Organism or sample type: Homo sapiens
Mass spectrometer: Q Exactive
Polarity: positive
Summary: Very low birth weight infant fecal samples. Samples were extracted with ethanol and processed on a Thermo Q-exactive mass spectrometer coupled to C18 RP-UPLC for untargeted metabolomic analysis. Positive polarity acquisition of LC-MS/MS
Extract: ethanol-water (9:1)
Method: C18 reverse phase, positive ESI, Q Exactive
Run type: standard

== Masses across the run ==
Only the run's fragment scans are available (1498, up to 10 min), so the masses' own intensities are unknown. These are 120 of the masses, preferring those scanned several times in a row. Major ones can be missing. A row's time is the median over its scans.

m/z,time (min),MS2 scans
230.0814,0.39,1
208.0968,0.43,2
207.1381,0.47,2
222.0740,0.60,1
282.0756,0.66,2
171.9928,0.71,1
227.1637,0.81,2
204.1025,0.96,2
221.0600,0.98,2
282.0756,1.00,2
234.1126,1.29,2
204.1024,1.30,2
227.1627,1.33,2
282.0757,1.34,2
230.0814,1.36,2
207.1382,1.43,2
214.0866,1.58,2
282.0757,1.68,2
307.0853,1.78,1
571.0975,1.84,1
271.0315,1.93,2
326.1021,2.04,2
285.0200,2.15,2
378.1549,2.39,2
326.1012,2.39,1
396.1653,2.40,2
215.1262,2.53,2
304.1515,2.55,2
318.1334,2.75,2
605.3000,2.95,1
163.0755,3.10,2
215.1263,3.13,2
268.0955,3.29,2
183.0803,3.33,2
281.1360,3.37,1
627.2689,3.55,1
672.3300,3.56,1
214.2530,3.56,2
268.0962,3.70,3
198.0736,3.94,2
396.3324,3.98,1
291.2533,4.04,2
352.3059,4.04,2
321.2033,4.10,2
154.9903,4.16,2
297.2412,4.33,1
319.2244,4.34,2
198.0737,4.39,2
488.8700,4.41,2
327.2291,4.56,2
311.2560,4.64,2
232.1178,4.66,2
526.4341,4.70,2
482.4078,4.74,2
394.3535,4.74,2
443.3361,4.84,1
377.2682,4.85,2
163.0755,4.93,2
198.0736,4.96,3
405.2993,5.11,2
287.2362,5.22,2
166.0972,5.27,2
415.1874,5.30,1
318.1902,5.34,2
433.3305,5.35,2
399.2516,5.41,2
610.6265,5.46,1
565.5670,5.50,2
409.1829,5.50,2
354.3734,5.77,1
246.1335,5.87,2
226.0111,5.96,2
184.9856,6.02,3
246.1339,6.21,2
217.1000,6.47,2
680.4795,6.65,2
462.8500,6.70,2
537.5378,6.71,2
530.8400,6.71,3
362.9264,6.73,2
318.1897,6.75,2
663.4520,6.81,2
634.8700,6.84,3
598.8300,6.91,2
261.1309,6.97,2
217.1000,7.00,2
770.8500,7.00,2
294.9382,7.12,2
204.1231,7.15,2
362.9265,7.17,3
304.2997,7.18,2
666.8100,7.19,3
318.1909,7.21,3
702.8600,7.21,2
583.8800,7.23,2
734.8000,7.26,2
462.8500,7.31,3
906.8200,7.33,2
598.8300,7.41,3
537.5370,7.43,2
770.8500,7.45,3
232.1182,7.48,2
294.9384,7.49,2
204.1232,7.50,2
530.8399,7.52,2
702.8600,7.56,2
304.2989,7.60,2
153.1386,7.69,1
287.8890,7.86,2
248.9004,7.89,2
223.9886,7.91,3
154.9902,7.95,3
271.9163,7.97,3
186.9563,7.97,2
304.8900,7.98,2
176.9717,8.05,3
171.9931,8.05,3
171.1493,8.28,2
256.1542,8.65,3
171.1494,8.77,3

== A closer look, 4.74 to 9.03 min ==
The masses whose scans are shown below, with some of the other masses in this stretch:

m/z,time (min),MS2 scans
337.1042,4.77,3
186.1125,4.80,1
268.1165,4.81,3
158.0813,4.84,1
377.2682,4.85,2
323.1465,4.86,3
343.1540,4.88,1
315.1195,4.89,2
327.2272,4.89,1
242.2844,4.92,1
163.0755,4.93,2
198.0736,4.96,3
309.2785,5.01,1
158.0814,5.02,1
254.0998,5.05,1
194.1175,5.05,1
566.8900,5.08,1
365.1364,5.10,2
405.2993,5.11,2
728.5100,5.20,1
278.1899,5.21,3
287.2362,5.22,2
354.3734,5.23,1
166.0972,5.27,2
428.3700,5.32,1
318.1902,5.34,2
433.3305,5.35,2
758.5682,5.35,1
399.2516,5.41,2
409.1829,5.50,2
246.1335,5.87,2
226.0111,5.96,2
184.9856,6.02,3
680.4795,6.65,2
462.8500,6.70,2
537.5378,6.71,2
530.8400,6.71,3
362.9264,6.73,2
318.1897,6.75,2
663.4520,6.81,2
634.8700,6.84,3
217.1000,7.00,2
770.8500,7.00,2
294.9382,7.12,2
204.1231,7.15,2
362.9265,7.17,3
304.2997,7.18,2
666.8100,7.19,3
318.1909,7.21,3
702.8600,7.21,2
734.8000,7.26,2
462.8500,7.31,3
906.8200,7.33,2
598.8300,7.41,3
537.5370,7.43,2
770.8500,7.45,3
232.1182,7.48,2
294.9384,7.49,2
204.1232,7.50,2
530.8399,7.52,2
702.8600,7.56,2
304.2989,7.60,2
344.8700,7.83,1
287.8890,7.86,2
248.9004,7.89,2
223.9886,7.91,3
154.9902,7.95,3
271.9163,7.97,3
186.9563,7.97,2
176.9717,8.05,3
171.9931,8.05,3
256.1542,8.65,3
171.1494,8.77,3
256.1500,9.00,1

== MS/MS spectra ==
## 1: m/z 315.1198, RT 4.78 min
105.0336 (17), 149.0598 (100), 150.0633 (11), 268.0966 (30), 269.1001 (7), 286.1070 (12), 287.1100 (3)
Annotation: Unassigned.

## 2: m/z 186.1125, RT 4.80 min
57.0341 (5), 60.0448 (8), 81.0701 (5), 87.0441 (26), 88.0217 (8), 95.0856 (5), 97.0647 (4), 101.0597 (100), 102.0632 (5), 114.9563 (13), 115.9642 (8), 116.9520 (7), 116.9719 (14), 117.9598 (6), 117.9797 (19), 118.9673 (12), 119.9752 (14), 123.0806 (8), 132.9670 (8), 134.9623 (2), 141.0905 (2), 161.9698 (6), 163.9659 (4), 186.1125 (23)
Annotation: Tentative composition C9H16NO3+.
Peak assignments: 57.0341 C3H5O+ | 60.0448 C2H6NO+ | 81.0701 C6H9+ | 87.0441 C4H7O2+ | 95.0856 C7H11+ | 97.0647 C6H9O+ | 101.0597 C5H9O2+ | 123.0806 C8H11O+ | 186.1125 precursor

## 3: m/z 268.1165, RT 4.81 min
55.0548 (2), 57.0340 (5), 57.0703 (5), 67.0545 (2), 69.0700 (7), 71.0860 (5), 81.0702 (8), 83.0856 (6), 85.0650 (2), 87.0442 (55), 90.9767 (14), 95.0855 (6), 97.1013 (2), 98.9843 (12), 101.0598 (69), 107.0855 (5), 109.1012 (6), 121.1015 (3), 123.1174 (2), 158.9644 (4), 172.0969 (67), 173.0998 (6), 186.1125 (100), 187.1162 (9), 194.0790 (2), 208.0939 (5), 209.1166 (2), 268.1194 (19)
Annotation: Candidate ion formulas, none certain: C13H18NO5+, score 0.12. Fragments with one fitting formula: 109.1012 C8H13+, 95.0855 C7H11+, 87.0442 C4H7O2+, 83.0856 C6H11+, 81.0702 C6H9+, 69.0700 C5H9+.

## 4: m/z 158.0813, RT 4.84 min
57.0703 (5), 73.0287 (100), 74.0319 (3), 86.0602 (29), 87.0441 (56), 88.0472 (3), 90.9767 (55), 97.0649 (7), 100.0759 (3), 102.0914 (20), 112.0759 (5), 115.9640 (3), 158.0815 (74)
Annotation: Tentative composition C7H12NO3+.
Peak assignments: 57.0703 C4H9+ | 73.0287 C3H5O2+ | 86.0602 C4H8NO+ | 87.0441 C4H7O2+ | 97.0649 C6H9O+ | 102.0914 C5H12NO+ | 112.0759 C6H10NO+ | 158.0815 precursor

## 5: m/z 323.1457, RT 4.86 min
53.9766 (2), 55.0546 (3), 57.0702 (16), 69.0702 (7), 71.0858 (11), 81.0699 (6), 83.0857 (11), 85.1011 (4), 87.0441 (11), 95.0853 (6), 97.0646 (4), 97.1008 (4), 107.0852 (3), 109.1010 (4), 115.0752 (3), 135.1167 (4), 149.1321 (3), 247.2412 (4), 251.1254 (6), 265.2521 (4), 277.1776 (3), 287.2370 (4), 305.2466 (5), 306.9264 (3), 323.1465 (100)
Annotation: Tentative composition C15H24NaO6+. A better scan would help confirm this.
Peak assignments: 55.0546 C4H7+ | 57.0702 C4H9+ | 69.0702 C5H9+ | 71.0858 C5H11+ | 81.0699 C6H9+ | 83.0857 C6H11+ | 85.1011 C6H13+ | 87.0441 C4H7O2+ | 95.0853 C7H11+ | 97.0646 C6H9O+ | 97.1008 C7H13+ | 107.0852 C8H11+ | 109.1010 C8H13+ | 115.0752 C6H11O2+ | 135.1167 C10H15+ | 149.1321 C11H17+ | 251.1254 C12H20NaO4+ | 323.1465 precursor

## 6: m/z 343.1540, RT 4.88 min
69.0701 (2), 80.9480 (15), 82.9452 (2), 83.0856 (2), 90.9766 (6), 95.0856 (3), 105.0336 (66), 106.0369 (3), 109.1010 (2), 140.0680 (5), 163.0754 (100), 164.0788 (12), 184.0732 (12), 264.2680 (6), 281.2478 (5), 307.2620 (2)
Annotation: Tentatively Di(propylene glycol) dibenzoate, CC(COCC(C)OC(=O)c1ccccc1)OC(=O)c1ccccc1 (C20H22O5, [M+H]+). Class: Benzene and substituted derivatives.
Peak assignments: 105.0336 C7H5O+ | 163.0754 C10H11O2+
Possible structures for C20H22O5 [M+H]+ (probability): 0.59 Di(propylene glycol) dibenzoate, CC(COCC(C)OC(=O)c1ccccc1)OC(=O)c1ccccc1 | 0.11 2-(2-benzoyloxypropoxy)propyl benzoate, CC(COC(=O)c1ccccc1)OCC(C)OC(=O)c1ccccc1 | 0.10 3-(3-benzoyloxypropoxy)propyl benzoate, O=C(OCCCOCCCOC(=O)c1ccccc1)c1ccccc1 | 0.09 2-(1-benzoyloxypropan-2-yloxy)propyl benzoate, CC(COC(=O)c1ccccc1)OC(C)COC(=O)c1ccccc1 | 0.11 none of these

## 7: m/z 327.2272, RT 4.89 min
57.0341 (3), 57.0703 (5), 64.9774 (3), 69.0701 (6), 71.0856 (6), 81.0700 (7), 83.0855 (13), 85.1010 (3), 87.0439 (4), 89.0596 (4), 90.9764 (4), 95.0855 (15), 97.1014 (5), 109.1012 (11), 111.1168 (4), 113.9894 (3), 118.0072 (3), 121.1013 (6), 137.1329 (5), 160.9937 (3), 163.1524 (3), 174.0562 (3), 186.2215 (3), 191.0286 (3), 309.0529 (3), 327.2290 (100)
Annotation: Candidate ion formulas, none certain: C17H31N2O4+, score 0.43. Fragments with one fitting formula: 137.1329 C10H17+, 121.1013 C9H13+, 111.1168 C8H15+, 109.1012 C8H13+, 97.1014 C7H13+, 95.0855 C7H11+, 89.0596 C4H9O2+, 87.0439 C4H7O2+, 85.1010 C6H13+, 83.0855 C6H11+, 81.0700 C6H9+, 71.0856 C5H11+, 69.0701 C5H9+, 57.0703 C4H9+, 57.0341 C3H5O+.

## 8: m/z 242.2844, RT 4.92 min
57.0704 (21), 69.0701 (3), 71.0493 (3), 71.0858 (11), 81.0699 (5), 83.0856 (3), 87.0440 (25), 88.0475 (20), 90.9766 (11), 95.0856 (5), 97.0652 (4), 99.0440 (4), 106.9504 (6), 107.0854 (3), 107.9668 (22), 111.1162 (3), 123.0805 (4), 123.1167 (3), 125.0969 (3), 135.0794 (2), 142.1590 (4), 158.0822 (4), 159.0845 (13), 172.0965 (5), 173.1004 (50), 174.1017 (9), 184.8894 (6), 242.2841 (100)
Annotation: Composition C16H36N+; not identified further. Some main peaks are unassigned, so the spectrum may be mixed.

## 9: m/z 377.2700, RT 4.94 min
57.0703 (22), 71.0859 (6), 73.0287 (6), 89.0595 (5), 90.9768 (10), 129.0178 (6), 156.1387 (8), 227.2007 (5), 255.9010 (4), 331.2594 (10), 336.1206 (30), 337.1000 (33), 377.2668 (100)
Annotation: Fragments with one fitting formula: 156.1387 C9H18NO+, 89.0595 C4H9O2+, 73.0287 C3H5O2+, 71.0859 C5H11+, 57.0703 C4H9+.

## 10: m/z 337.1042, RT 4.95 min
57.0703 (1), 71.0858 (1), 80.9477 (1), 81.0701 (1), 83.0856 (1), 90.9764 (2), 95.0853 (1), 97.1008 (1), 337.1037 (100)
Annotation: Tentative composition C18H18NaO5+. A better scan would help confirm this.
Peak assignments: 57.0703 C4H9+ | 71.0858 C5H11+ | 81.0701 C6H9+ | 83.0856 C6H11+ | 95.0853 C7H11+ | 97.1008 C7H13+ | 337.1037 precursor

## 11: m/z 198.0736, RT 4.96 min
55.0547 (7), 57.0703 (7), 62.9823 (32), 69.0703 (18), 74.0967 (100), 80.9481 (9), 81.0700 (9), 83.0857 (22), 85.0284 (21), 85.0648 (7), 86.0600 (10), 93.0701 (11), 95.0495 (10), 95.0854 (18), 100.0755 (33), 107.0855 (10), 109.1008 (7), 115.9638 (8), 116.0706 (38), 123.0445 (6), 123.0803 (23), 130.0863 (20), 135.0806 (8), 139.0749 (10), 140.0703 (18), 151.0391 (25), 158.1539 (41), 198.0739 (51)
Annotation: Fragments with one fitting formula: 116.0706 C5H10NO2+, 86.0600 C4H8NO+, 85.0284 C4H5O2+, 74.0967 C4H12N+, 69.0703 C5H9+, 57.0703 C4H9+, 55.0547 C4H7+.

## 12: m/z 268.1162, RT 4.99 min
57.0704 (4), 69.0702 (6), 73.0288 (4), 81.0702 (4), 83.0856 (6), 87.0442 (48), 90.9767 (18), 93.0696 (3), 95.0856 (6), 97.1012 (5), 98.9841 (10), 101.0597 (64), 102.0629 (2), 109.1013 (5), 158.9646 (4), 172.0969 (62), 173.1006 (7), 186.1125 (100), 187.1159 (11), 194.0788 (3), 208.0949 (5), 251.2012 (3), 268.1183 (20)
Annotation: Candidate ion formulas, none certain: C13H18NO5+, score 0.11. Fragments with one fitting formula: 97.1012 C7H13+, 95.0856 C7H11+, 87.0442 C4H7O2+, 83.0856 C6H11+, 69.0702 C5H9+.

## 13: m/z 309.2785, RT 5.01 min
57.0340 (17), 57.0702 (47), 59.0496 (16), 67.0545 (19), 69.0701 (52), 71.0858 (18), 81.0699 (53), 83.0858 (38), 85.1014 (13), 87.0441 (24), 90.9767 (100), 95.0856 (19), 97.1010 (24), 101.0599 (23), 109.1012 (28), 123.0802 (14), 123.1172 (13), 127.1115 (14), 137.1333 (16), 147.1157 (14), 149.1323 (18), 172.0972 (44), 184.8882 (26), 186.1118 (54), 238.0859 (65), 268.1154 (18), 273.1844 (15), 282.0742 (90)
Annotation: Tentative composition C20H37O2+.
Peak assignments: 57.0340 C3H5O+ | 57.0702 C4H9+ | 59.0496 C3H7O+ | 67.0545 C5H7+ | 69.0701 C5H9+ | 71.0858 C5H11+ | 81.0699 C6H9+ | 83.0858 C6H11+ | 85.1014 C6H13+ | 87.0441 C4H7O2+ | 95.0856 C7H11+ | 97.1010 C7H13+ | 101.0599 C5H9O2+ | 109.1012 C8H13+ | 123.0802 C8H11O+ | 123.1172 C9H15+ | 127.1115 C8H15O+ | 137.1333 C10H17+ | 147.1157 C11H15+ | 149.1323 C11H17+

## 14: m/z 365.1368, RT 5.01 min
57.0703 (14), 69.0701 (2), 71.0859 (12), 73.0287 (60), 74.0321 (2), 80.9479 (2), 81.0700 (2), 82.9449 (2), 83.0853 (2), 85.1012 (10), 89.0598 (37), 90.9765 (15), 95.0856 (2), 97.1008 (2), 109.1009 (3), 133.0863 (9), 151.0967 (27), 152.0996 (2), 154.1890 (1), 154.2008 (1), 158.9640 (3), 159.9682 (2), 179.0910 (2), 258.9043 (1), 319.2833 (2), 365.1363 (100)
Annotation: Ion C20H22NaO5+, likely [M+Na]+ of C20H22O5; structure open. Class: Benzene and substituted derivatives. Another ion of the same compound would help confirm this.
Peak assignments: 57.0703 C4H9+ | 71.0859 C5H11+ | 73.0287 C3H5O2+ | 85.1012 C6H13+ | 109.1009 C8H13+ | 151.0967 C6H15O4+ | 365.1363 precursor

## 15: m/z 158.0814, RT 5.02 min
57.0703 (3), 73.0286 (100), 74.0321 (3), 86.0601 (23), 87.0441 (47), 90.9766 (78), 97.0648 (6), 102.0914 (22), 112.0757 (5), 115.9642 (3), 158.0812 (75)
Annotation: Tentative composition C7H12NO3+.
Peak assignments: 73.0286 C3H5O2+ | 86.0601 C4H8NO+ | 87.0441 C4H7O2+ | 97.0648 C6H9O+ | 102.0914 C5H12NO+ | 112.0757 C6H10NO+ | 158.0812 precursor

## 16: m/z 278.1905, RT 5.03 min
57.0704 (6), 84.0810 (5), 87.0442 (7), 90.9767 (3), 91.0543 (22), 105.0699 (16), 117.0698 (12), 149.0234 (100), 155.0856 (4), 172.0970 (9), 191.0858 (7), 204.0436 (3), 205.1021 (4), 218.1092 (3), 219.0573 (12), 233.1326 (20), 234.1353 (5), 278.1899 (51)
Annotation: Composition C20H24N+; not identified further.

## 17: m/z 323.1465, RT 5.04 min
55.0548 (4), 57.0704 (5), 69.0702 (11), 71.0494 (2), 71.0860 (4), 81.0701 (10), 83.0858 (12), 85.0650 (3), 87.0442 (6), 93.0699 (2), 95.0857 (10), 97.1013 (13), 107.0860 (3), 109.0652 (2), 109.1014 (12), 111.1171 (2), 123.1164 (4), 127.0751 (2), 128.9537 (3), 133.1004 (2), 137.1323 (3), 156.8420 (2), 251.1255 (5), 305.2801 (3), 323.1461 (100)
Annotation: Tentative composition C15H24NaO6+.
Peak assignments: 55.0548 C4H7+ | 57.0704 C4H9+ | 69.0702 C5H9+ | 71.0494 C4H7O+ | 71.0860 C5H11+ | 81.0701 C6H9+ | 83.0858 C6H11+ | 85.0650 C5H9O+ | 87.0442 C4H7O2+ | 93.0699 C7H9+ | 95.0857 C7H11+ | 97.1013 C7H13+ | 107.0860 C8H11+ | 109.0652 C7H9O+ | 109.1014 C8H13+ | 111.1171 C8H15+ | 123.1164 C9H15+ | 127.0751 C7H11O2+ | 133.1004 C10H13+ | 137.1323 C10H17+ | 251.1255 C12H20NaO4+ | 323.1461 precursor

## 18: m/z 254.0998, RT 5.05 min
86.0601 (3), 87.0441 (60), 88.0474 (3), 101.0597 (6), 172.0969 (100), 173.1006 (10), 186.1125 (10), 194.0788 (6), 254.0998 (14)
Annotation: Tentatively 2-[acetyl(2-acetyloxyethyl)amino]ethyl acetate, CC(=O)OCCN(CCOC(C)=O)C(C)=O (C10H17NO5, [M+Na]+). Class: Carboxylic acids and derivatives.
Peak assignments: 87.0441 C4H7O2+ | 101.0597 C5H9O2+ | 172.0969 C8H14NO3+ | 186.1125 C9H16NO3+ | 194.0788 C8H13NNaO3+ | 254.0998 precursor
Possible structures for C10H17NO5 [M+Na]+ (probability): 0.65 2-[acetyl(2-acetyloxyethyl)amino]ethyl acetate, CC(=O)OCCN(CCOC(C)=O)C(C)=O | 0.35 none of these

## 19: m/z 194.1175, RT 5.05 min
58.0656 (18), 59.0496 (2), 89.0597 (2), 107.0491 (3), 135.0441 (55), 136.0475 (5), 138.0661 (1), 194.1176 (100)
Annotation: [M]+ of C11H16NO2; a weak lead is (4-carboxyphenyl)methyl-trimethylazanium, C[N+](C)(C)Cc1ccc(C(=O)O)cc1 or something close to it.
Peak assignments: 58.0656 C3H8N+ | 107.0491 C7H7O+ | 135.0441 C8H7O2+ | 194.1176 precursor
Possible structures for C11H16NO2 [M]+ (probability): 0.40 (4-carboxyphenyl)methyl-trimethylazanium, C[N+](C)(C)Cc1ccc(C(=O)O)cc1 | 0.06 (3-carboxyphenyl)methyl-trimethylazanium, C[N+](C)(C)Cc1cccc(C(=O)O)c1 | 0.54 none of these

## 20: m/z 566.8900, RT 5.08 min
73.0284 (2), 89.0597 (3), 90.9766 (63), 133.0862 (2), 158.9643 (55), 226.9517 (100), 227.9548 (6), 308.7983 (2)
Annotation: Likely salt cluster ion.

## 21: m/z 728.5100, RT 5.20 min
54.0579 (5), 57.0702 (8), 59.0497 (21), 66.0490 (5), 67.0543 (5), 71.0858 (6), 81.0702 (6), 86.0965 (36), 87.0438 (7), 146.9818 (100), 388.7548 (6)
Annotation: Fragments with one fitting formula: 87.0438 C4H7O2+, 86.0965 C5H12N+, 81.0702 C6H9+, 71.0858 C5H11+, 59.0497 C3H7O+, 57.0702 C4H9+.

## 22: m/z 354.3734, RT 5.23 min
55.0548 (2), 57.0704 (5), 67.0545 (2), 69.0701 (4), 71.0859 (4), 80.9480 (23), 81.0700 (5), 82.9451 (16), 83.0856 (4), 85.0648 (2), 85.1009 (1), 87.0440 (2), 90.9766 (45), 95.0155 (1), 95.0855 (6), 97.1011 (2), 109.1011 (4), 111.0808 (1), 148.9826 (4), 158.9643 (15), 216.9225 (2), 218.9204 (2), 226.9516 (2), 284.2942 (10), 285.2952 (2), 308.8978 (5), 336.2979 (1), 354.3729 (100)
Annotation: Fragments with one fitting formula: 109.1011 C8H13+, 95.0855 C7H11+, 83.0856 C6H11+, 81.0700 C6H9+, 71.0859 C5H11+, 69.0701 C5H9+, 57.0704 C4H9+.

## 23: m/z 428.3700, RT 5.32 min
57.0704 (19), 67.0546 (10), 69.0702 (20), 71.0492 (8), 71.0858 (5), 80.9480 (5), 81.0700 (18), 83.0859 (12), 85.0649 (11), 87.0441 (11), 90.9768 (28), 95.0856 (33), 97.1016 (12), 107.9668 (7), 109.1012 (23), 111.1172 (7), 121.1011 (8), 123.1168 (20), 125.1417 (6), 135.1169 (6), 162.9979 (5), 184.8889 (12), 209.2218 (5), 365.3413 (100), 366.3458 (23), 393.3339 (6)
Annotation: Fragments with one fitting formula: 135.1169 C10H15+, 123.1168 C9H15+, 121.1011 C9H13+, 111.1172 C8H15+, 109.1012 C8H13+, 97.1016 C7H13+, 95.0856 C7H11+, 87.0441 C4H7O2+, 83.0859 C6H11+, 81.0700 C6H9+, 69.0702 C5H9+, 67.0546 C5H7+, 57.0704 C4H9+.

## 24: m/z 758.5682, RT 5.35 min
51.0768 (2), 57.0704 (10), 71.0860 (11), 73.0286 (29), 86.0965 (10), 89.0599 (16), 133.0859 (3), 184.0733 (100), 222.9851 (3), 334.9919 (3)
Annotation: [M+H]+ of PC 34:2, C42H80NO8P (rule-based lipid annotation).
Peak assignments: 57.0704 C4H9+ | 71.0860 C5H11+ | 73.0286 C3H5O2+ | 86.0965 C5H12N+ | 184.0733 C5H15NO4P+

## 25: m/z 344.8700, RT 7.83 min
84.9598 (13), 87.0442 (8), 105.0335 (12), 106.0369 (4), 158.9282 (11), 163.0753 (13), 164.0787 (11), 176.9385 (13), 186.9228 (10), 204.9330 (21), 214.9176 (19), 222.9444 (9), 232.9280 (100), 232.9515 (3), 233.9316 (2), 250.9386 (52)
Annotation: Likely inorganic or metal-containing ion.

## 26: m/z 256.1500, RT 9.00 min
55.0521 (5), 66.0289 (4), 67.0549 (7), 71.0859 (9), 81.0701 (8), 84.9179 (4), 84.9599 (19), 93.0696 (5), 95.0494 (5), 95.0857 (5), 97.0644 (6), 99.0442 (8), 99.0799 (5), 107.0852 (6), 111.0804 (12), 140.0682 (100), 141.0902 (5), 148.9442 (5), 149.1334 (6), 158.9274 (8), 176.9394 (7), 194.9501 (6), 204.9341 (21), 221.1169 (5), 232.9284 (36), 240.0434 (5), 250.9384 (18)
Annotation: Fragments with one fitting formula: 149.1334 C11H17+, 71.0859 C5H11+, 67.0549 C5H7+.

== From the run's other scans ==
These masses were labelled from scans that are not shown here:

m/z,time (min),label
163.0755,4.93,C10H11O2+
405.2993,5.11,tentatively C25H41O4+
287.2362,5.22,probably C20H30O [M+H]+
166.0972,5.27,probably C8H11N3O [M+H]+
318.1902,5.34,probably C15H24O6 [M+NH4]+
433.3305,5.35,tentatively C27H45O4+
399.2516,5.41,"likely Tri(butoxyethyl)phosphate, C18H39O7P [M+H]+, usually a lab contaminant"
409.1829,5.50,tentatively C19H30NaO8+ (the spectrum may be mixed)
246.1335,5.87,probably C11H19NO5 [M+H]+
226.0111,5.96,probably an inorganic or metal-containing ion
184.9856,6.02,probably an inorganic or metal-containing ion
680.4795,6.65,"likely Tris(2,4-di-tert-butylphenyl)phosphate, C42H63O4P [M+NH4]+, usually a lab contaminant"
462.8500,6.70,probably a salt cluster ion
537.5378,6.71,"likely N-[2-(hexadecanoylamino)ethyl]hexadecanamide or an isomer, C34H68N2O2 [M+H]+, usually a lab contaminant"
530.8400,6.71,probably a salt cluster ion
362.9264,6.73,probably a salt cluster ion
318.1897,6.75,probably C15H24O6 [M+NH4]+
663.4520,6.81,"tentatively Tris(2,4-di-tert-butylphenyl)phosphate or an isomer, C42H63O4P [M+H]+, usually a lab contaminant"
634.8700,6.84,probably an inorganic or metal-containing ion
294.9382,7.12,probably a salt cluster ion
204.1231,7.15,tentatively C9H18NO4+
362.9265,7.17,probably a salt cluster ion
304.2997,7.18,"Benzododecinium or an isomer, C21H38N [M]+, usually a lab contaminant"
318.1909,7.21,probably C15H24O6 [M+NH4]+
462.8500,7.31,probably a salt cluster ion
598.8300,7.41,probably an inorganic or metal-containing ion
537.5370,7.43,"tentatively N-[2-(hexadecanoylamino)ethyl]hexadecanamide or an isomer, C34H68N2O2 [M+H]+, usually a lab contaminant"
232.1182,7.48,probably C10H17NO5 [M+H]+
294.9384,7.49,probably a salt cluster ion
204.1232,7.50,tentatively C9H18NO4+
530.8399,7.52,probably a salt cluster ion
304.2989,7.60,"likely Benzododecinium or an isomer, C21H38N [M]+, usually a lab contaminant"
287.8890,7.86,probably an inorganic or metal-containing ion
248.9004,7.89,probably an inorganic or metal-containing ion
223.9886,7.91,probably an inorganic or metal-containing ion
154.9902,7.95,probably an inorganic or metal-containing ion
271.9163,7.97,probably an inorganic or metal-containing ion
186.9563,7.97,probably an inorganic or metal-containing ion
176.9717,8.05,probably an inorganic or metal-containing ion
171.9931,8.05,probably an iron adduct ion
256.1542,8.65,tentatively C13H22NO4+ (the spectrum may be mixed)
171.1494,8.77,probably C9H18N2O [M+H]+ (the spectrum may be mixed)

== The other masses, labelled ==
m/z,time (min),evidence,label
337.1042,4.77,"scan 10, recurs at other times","tentatively C18H18NaO5+ (perhaps background, or a peak's tail)"
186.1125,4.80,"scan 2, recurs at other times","tentatively C9H16NO3+ (perhaps background, or a peak's tail)"
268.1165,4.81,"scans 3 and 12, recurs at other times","unassigned (perhaps background, or a peak's tail)"
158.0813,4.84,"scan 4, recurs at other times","tentatively C7H12NO3+ (perhaps background, or a peak's tail)"
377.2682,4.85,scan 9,unassigned
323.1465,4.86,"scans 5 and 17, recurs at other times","tentatively C15H24NaO6+ (perhaps background, or a peak's tail)"
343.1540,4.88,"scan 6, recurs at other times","tentatively Di(propylene glycol) dibenzoate, C20H22O5 [M+H]+, usually a lab contaminant (perhaps background, or a peak's tail)"
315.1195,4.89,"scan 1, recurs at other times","unassigned (perhaps background, or a peak's tail)"
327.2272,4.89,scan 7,unassigned
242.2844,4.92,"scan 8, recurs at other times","probably C16H36N+ (the spectrum may be mixed) (perhaps background, or a peak's tail)"
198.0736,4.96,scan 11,unassigned
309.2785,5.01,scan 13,tentatively C20H37O2+
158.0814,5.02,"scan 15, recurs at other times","tentatively C7H12NO3+ (perhaps background, or a peak's tail)"
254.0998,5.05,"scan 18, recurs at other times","tentatively 2-[acetyl(2-acetyloxyethyl)amino]ethyl acetate, C10H17NO5 [M+Na]+, usually a lab contaminant (perhaps background, or a peak's tail)"
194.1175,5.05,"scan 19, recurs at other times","tentatively (4-carboxyphenyl)methyl-trimethylazanium or an isomer, C11H16NO2 [M]+, usually a lab contaminant (perhaps background, or a peak's tail)"
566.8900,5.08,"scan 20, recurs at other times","probably a salt cluster ion (perhaps background, or a peak's tail)"
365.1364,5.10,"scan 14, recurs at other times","probably C20H22O5 [M+Na]+ (perhaps background, or a peak's tail)"
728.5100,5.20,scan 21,unassigned
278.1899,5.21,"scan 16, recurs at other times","probably C20H24N+ (perhaps background, or a peak's tail)"
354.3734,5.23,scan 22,unassigned
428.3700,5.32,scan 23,unassigned
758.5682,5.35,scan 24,"PC 34:2, C42H80NO8P [M+H]+"
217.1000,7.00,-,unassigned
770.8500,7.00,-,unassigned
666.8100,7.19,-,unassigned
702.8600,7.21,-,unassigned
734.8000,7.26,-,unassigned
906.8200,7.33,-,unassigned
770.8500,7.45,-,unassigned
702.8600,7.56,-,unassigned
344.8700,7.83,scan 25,probably an inorganic or metal-containing ion
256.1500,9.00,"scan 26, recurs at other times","unassigned (perhaps background, or a peak's tail)"